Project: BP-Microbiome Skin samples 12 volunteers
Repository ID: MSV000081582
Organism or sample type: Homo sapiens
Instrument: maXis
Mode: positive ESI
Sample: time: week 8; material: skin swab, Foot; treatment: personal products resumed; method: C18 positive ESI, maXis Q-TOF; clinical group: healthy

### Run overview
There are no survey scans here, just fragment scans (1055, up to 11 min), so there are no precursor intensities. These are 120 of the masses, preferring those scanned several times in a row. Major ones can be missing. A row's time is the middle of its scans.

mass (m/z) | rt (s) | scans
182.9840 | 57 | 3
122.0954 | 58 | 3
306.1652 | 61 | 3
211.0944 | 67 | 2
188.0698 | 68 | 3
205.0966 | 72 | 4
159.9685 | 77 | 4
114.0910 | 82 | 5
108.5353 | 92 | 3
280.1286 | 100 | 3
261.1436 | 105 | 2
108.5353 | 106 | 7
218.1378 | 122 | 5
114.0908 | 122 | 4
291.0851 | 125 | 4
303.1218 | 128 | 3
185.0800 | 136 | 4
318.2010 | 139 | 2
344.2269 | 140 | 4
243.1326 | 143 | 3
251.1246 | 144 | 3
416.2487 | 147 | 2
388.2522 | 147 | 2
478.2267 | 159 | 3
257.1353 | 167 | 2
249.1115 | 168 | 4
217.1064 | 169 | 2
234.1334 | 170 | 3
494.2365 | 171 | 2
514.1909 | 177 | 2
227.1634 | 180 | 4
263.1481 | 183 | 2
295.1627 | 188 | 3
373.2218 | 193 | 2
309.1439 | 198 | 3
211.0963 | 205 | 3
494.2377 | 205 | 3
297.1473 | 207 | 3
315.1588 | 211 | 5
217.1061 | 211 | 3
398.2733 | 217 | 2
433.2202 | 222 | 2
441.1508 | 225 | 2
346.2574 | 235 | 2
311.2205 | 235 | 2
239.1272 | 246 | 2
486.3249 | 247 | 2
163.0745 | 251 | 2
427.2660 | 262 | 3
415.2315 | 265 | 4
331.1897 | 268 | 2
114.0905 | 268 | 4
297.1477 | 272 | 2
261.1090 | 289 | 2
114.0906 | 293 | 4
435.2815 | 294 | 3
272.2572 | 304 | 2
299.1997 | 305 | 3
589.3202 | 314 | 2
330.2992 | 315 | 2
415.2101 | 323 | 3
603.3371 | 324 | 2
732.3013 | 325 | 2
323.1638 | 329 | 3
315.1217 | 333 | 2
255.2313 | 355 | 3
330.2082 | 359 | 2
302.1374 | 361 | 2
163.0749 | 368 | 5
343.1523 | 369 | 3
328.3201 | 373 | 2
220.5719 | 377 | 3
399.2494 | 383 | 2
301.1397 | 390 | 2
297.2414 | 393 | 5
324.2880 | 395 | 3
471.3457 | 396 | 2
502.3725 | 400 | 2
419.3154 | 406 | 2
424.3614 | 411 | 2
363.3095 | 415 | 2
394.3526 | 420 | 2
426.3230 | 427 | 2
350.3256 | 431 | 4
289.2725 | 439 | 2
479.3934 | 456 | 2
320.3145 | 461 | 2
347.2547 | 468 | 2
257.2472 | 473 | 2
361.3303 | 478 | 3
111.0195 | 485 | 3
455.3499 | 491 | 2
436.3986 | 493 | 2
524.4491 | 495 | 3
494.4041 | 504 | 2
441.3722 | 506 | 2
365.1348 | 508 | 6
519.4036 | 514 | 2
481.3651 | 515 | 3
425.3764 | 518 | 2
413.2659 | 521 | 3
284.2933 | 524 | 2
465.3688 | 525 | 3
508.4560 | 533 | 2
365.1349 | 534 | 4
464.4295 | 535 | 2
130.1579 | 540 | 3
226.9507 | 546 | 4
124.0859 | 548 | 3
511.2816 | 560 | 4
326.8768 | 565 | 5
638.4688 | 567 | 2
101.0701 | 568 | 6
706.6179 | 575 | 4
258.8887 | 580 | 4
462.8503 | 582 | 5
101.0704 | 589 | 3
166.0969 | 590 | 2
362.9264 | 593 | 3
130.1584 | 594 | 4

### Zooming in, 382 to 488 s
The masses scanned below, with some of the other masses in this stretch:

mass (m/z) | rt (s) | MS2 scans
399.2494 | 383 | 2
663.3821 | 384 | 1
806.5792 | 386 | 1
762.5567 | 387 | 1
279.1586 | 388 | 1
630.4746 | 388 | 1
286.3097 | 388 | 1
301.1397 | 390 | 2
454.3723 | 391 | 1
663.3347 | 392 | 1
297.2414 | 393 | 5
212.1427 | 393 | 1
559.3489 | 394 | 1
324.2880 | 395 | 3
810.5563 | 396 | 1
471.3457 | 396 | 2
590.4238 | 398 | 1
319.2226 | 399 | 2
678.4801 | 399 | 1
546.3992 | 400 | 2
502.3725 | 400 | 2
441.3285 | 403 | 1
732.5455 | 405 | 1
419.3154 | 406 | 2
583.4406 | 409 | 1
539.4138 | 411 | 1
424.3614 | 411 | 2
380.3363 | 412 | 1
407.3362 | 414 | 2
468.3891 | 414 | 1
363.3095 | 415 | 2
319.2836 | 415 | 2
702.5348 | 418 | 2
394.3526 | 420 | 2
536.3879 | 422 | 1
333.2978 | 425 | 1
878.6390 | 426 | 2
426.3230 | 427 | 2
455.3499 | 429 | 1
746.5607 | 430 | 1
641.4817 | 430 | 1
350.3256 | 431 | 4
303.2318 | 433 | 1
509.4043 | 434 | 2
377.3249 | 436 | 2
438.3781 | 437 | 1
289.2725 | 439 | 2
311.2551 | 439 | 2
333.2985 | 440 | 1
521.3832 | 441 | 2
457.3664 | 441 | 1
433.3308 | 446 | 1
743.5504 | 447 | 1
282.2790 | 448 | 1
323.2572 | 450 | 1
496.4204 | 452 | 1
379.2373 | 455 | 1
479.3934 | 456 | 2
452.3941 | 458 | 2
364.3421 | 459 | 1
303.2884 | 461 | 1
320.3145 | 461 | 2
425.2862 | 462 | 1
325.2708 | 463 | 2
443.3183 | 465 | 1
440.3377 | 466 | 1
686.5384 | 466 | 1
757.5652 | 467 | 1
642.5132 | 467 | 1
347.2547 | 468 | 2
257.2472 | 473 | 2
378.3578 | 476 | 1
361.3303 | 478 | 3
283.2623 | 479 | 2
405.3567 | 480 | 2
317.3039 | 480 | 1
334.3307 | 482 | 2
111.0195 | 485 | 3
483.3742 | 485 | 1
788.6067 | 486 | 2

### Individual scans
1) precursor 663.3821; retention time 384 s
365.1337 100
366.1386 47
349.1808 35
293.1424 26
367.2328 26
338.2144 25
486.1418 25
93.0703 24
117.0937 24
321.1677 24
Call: Small ions: 93.0703 C7H9+. No confident formula. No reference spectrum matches.

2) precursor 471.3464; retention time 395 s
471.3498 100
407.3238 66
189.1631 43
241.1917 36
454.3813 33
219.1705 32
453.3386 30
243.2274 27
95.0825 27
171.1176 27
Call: Ion formula C30H47O4+; adduct and structure open. Some main peaks are unassigned, so the spectrum may be mixed.

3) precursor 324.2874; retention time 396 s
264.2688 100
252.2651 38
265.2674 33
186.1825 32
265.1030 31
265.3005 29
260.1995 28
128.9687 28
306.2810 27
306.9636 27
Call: Ion formula C20H38NO2+; adduct and structure open. A better scan would help confirm this. Some main peaks are unassigned, so the spectrum may be mixed.

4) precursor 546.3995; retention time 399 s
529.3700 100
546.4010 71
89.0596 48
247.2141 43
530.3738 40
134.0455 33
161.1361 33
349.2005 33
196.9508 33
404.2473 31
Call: Tentative composition C29H56NO8+. A better scan would help confirm this. Some main peaks are unassigned, so the spectrum may be mixed.

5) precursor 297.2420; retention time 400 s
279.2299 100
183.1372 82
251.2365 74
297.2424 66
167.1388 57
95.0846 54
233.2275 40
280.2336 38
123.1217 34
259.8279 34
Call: Ion formula C18H33O3+; adduct and structure open. Some main peaks are unassigned, so the spectrum may be mixed.

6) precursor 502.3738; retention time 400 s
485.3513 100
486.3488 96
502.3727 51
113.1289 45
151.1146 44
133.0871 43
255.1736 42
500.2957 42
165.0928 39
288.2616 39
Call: Tentative composition C27H52NO7+. Some main peaks are unassigned, so the spectrum may be mixed.

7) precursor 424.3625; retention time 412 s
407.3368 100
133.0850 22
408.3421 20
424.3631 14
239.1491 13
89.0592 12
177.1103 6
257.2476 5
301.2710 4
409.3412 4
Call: Likely Laureth-5, CCCCCCCCCCCCOCCOCCOCCOCCOCCO or a close isomer (C22H46O6, [M+NH4]+). Estimated probability 0.79.
Peaks:
424.3631: precursor
407.3368: C22H47O6+
239.1491: C10H23O6+

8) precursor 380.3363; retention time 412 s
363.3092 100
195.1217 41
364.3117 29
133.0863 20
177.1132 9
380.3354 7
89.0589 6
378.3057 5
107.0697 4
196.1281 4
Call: Likely 3,6,9,12-Tetraoxatetracosan-1-ol, CCCCCCCCCCCCOCCOCCOCCOCCO or a close isomer (C20H42O5, [M+NH4]+). Estimated probability 0.82.
Peaks:
380.3354: precursor
363.3092: C20H43O5+
195.1217: C8H19O5+
107.0697: C4H11O3+

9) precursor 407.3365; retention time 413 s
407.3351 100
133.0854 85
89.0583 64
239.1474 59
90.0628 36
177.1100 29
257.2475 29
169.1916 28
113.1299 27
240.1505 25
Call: Comes out with scan 7, and the two masses fit one molecule, C22H46O6, as [M+NH4]+ there and [M+H]+ here. [M+H]+ of C22H46O6; a weak lead is Laureth-5, CCCCCCCCCCCCOCCOCCOCCOCCOCCO or something close to it. Some main peaks are unassigned, so the spectrum may be mixed.

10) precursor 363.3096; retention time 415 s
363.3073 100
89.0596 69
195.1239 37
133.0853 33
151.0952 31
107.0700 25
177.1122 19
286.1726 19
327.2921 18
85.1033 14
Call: Elutes with scan 8, and the two masses fit one molecule, C20H42O5, as [M+NH4]+ there and [M+H]+ here. So this ion is probably C20H43O5+.

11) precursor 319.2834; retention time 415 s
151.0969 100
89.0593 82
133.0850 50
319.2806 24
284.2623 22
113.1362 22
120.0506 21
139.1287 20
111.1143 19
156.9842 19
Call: Likely formula C18H38O4 ([M+H]+, ion C18H39O4+).

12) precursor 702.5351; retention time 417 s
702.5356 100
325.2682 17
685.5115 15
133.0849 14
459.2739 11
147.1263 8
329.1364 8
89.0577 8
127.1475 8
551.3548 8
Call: Tentative composition C35H76NO12+. A better scan would help confirm this.

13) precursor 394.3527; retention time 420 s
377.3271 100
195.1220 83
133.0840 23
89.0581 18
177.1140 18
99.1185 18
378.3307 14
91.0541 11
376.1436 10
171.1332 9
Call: Likely formula C21H44O5 ([M+NH4]+, ion C21H48NO5+). A better scan would help confirm this. Estimated probability 0.92.
Peaks:
377.3271: C21H45O5+
195.1220: C8H19O5+
91.0541: C7H7+
Chance of each structure for C21H44O5 [M+NH4]+:
21% 2-[2-[2-(2-tridecoxyethoxy)ethoxy]ethoxy]ethanol, CCCCCCCCCCCCCOCCOCCOCCOCCO
9% 2-[2-[2-[2-(11-methyldodecoxy)ethoxy]ethoxy]ethoxy]ethanol, CC(C)CCCCCCCCCCOCCOCCOCCOCCO
3% CCCCCCCCCC(C)CCOCCOCCOCCOCCO (in silico)
67% not listed

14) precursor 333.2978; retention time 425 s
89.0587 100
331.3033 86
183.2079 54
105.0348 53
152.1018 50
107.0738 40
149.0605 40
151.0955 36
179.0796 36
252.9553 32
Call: Tentative composition C19H41O4+. A better scan would help confirm this. Some main peaks are unassigned, so the spectrum may be mixed.

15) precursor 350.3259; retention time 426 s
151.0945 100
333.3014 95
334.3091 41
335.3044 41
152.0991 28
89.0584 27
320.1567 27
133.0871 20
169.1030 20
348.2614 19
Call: Tentative composition C19H44NO4+. A better scan would help confirm this.

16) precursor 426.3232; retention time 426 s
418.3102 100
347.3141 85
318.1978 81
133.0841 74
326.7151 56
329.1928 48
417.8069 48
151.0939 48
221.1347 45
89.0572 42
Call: Tentative composition C24H44NO5+. This spectrum alone may not be enough to confirm it. Some main peaks are unassigned, so the spectrum may be mixed.

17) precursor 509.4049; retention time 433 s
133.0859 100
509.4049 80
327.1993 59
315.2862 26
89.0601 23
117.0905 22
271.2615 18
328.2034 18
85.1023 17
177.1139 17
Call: Tentative composition C27H57O8+.

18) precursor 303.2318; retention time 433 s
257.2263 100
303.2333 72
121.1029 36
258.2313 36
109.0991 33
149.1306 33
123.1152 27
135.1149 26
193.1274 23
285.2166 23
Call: Ion formula C20H31O2+; adduct and structure open. Some main peaks are unassigned, so the spectrum may be mixed.

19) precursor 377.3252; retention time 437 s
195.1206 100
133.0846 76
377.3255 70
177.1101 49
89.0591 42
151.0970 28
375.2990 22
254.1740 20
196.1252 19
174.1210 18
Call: Likely formula C21H44O5 ([M+H]+, ion C21H45O5+). Some main peaks are unassigned, so the spectrum may be mixed.

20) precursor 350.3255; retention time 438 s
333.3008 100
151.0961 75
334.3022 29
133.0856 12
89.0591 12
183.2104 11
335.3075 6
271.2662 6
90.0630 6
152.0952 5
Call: Tentative composition C19H44NO4+. A better scan would help confirm this. Estimated probability 0.72.
Peaks:
333.3008: C19H41O4+
183.2104: C13H27+
151.0961: C6H15O4+
Chance of each structure for C19H40O4 [M+NH4]+:
32% 2-[2-(2-tridecoxyethoxy)ethoxy]ethanol, CCCCCCCCCCCCCOCCOCCOCCO
68% not listed

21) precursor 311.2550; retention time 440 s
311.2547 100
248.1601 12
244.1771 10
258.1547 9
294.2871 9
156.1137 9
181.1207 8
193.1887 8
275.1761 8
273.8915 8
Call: Ion formula C17H36NaO3+; adduct and structure open. This ion alone may not settle the call.

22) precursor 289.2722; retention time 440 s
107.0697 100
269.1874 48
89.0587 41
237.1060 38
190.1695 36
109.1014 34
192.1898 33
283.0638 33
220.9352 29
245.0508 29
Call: Ion formula C17H37O3+; adduct and structure open. A better scan would help confirm this. Some main peaks are unassigned, so the spectrum may be mixed.

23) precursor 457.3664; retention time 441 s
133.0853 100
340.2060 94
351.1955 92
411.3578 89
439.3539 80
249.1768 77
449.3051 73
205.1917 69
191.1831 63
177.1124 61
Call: Tentative composition C30H49O3+. Some main peaks are unassigned, so the spectrum may be mixed.

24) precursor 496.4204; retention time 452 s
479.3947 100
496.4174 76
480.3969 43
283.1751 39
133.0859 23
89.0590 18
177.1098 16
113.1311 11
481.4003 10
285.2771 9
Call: [M+NH4]+ of C26H54O7; a weak lead is 3,6,9,12,15,18-Hexaoxadotriacontan-1-ol, CCCCCCCCCCCCCCOCCOCCOCCOCCOCCOCCO or something close to it. Estimated probability 0.63. Likely class: Organooxygen compounds.
Peaks:
496.4174: precursor
479.3947: C26H55O7+
283.1751: C12H27O7+
113.1311: C8H17+

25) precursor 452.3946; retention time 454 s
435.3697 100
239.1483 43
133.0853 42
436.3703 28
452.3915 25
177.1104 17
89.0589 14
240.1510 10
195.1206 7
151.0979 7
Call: [M+NH4]+ of C24H50O6; a weak lead is CCCCCCCCCCCCCCOCCOCCOCCOCCOCCO or something close to it. Estimated probability 0.62. Likely class: Organooxygen compounds.
Peaks:
452.3915: precursor
435.3697: C24H51O6+
239.1483: C10H23O6+

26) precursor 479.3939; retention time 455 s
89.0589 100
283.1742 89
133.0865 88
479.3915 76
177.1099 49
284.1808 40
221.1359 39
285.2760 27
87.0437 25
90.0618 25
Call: Comes out with scan 24, and the two masses fit one molecule, C26H54O7, as [M+NH4]+ there and [M+H]+ here. The ion is then C26H55O7+.

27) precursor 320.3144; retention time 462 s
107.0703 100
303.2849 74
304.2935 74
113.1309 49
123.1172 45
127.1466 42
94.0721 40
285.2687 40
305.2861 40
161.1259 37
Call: Ion formula C18H42NO3+; adduct and structure open. A better scan would help confirm this.

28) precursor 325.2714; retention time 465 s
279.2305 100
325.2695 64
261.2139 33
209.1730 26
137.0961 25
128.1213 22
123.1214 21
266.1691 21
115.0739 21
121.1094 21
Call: Mass differences fit C2H6O to 279.2305. No confident formula. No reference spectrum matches.

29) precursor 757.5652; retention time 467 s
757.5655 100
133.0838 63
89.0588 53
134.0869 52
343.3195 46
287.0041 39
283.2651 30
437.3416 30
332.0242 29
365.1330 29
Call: Tentative composition C39H81O13+. This ion alone may not settle the call. Some main peaks are unassigned, so the spectrum may be mixed.

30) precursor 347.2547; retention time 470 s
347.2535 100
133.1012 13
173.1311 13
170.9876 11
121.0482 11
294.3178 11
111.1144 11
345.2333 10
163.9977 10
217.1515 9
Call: Tentative composition C20H36NaO3+. This ion alone may not settle the call.

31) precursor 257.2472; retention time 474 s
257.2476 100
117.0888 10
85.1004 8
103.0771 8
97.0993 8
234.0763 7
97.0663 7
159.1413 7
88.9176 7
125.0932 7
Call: Ion formula C16H33O2+; adduct and structure open.

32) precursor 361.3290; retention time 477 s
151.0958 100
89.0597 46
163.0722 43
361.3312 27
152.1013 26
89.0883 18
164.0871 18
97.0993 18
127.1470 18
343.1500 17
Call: Tentative composition C21H45O4+. A better scan would help confirm this. Some main peaks are unassigned, so the spectrum may be mixed.

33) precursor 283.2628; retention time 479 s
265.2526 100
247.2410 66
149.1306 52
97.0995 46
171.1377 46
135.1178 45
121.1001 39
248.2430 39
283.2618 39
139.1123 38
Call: Likely formula C18H34O2 ([M+H]+, ion C18H35O2+). Estimated probability 0.84.
Peaks:
283.2618: precursor
265.2526: C18H33O+
247.2410: C18H31+
171.1377: C10H19O2+
139.1123: C9H15O+
135.1178: C10H15+
121.1001: C9H13+

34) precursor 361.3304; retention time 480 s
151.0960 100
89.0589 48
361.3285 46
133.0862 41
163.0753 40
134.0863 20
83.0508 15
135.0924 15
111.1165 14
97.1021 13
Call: Likely formula C21H44O4 ([M+H]+, ion C21H45O4+). Estimated probability 0.85. Likely class: Organooxygen compounds.
Peaks:
361.3285: precursor
151.0960: C6H15O4+
111.1165: C8H15+
97.1021: C7H13+
Chance of each structure for C21H44O4 [M+H]+:
45% 2-[2-(2-pentadecoxyethoxy)ethoxy]ethanol, CCCCCCCCCCCCCCCOCCOCCOCCO
5% 1-[2-[2-(2-heptoxyethoxy)ethoxy]ethoxy]octane, CCCCCCCCOCCOCCOCCOCCCCCCC
3% 1-[2-[2-(2-pentoxyethoxy)ethoxy]ethoxy]decane, CCCCCCCCCCOCCOCCOCCOCCCCC
47% not listed

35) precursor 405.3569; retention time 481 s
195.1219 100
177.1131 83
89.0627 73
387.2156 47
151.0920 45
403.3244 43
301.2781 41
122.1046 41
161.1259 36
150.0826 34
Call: Tentative composition C23H49O5+. Some main peaks are unassigned, so the spectrum may be mixed.

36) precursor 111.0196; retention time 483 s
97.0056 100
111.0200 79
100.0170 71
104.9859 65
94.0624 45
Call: Tentative composition C2H8O3P+. A better scan would help confirm this.

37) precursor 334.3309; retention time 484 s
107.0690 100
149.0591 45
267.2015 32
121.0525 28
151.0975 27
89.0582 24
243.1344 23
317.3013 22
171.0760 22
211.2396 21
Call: Tentative composition C19H44NO3+. A better scan would help confirm this. Some main peaks are unassigned, so the spectrum may be mixed.

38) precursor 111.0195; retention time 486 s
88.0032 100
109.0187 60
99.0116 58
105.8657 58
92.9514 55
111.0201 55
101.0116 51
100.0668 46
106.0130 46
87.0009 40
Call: Tentative composition C2H8O3P+. A better scan would help confirm this. Some main peaks are unassigned, so the spectrum may be mixed.

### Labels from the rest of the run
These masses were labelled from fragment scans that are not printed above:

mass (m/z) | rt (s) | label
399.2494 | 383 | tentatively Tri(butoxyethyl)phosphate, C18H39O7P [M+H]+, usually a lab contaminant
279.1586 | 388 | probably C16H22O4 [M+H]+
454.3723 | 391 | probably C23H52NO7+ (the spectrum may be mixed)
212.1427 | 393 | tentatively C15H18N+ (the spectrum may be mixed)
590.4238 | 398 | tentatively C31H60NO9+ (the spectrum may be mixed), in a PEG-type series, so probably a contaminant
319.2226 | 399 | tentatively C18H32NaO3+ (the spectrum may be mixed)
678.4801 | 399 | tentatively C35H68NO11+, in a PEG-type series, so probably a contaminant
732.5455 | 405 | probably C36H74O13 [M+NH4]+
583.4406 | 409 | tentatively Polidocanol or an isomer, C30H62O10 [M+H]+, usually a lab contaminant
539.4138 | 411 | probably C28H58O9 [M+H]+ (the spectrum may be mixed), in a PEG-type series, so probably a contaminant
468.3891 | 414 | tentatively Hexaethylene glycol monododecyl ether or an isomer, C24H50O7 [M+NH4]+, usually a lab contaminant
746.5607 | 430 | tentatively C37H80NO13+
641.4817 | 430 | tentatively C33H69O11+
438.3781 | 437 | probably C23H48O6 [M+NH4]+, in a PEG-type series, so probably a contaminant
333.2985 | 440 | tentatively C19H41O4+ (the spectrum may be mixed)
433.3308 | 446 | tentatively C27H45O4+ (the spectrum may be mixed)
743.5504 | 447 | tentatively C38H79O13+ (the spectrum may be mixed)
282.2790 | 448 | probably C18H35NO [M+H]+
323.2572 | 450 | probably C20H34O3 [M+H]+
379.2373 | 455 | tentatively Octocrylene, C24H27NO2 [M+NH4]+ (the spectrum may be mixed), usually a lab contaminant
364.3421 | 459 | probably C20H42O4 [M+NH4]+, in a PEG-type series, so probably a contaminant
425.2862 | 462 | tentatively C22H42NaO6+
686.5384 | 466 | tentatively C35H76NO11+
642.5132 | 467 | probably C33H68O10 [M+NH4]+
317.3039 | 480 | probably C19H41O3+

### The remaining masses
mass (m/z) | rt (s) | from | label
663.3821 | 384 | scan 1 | unknown
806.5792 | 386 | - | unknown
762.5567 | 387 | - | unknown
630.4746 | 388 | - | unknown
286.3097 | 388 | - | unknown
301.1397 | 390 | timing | probably [M+Na]+ of the molecule that gives 279.1586 (C16H22O4)
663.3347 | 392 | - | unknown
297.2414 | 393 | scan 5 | probably C18H33O3+ (the spectrum may be mixed)
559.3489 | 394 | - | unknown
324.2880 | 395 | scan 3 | probably C20H38NO2+ (the spectrum may be mixed)
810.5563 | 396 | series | likely a PEG-type polymer or detergent, in a series with steps of C2H4O
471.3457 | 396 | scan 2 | probably C30H47O4+ (the spectrum may be mixed)
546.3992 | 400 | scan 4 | tentatively C29H56NO8+ (the spectrum may be mixed), in a PEG-type series, so probably a contaminant
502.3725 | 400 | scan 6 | tentatively C27H52NO7+ (the spectrum may be mixed), in a PEG-type series, so probably a contaminant
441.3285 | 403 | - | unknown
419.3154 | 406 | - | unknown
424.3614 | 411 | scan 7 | likely Laureth-5 or an isomer, C22H46O6 [M+NH4]+, usually a lab contaminant
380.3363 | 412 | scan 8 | likely 3,6,9,12-Tetraoxatetracosan-1-ol or an isomer, C20H42O5 [M+NH4]+, usually a lab contaminant
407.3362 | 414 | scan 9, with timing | probably [M+H]+ of the molecule that gives 424.3614 (likely Laureth-5 or an isomer), usually a lab contaminant
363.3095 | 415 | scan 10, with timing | probably [M+H]+ of the molecule that gives 380.3363 (likely 3,6,9,12-Tetraoxatetracosan-1-ol or an isomer), usually a lab contaminant
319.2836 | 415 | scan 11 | probably C18H38O4 [M+H]+
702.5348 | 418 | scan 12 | tentatively C35H76NO12+
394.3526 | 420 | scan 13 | probably C21H44O5 [M+NH4]+, in a PEG-type series, so probably a contaminant
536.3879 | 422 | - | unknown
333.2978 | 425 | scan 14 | tentatively C19H41O4+ (the spectrum may be mixed)
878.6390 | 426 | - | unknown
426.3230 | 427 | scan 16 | tentatively C24H44NO5+ (the spectrum may be mixed)
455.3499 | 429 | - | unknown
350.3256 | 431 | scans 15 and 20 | tentatively C19H44NO4+, in a PEG-type series, so probably a contaminant
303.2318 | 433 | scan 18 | probably C20H31O2+ (the spectrum may be mixed)
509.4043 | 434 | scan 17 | tentatively C27H57O8+
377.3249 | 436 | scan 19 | probably C21H44O5 [M+H]+ (the spectrum may be mixed)
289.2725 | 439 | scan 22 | probably C17H37O3+ (the spectrum may be mixed)
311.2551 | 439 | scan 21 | probably C17H36NaO3+
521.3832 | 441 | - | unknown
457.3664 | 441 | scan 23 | tentatively C30H49O3+ (the spectrum may be mixed)
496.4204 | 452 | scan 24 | tentatively 3,6,9,12,15,18-Hexaoxadotriacontan-1-ol or an isomer, C26H54O7 [M+NH4]+, usually a lab contaminant
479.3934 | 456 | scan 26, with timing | probably [M+H]+ of the molecule that gives 496.4204 (tentatively 3,6,9,12,15,18-Hexaoxadotriacontan-1-ol or an isomer), usually a lab contaminant
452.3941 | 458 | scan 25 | tentatively CCCCCCCCCCCCCCOCCOCCOCCOCCOCCO or an isomer, C24H50O6 [M+NH4]+, usually a lab contaminant
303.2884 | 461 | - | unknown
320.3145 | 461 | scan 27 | probably C18H42NO3+, in a PEG-type series, so probably a contaminant
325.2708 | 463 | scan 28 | unknown
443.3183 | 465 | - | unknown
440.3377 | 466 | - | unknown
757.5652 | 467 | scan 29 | tentatively C39H81O13+ (the spectrum may be mixed)
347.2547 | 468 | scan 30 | tentatively C20H36NaO3+
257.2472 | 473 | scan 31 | probably C16H33O2+
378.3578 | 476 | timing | probably [M+NH4]+ of the molecule that gives 361.3303 (C21H44O4)
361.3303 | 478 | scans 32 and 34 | probably C21H44O4 [M+H]+
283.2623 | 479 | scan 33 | probably C18H34O2 [M+H]+
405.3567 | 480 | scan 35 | tentatively C23H49O5+ (the spectrum may be mixed)
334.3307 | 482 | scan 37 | tentatively C19H44NO3+ (the spectrum may be mixed)
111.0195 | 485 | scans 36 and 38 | tentatively C2H8O3P+
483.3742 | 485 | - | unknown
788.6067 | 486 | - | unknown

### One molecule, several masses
- At 388 s, 2 masses probably come from one molecule, C16H22O4: 279.1586 [M+H]+ and 301.1397 [M+Na]+.
- At 411 s, 2 masses probably come from one molecule, likely Laureth-5 or an isomer (C22H46O6), usually a lab contaminant: 424.3614 [M+NH4]+ and 407.3362 [M+H]+.
- At 412 s, 2 masses probably come from one molecule, likely 3,6,9,12-Tetraoxatetracosan-1-ol or an isomer (C20H42O5), usually a lab contaminant: 380.3363 [M+NH4]+ and 363.3095 [M+H]+.
- At 452 s, 2 masses probably come from one molecule, tentatively 3,6,9,12,15,18-Hexaoxadotriacontan-1-ol or an isomer (C26H54O7), usually a lab contaminant: 496.4204 [M+NH4]+ and 479.3934 [M+H]+.
- At 478 s, 2 masses probably come from one molecule, C21H44O4: 361.3303 [M+H]+ and 378.3578 [M+NH4]+.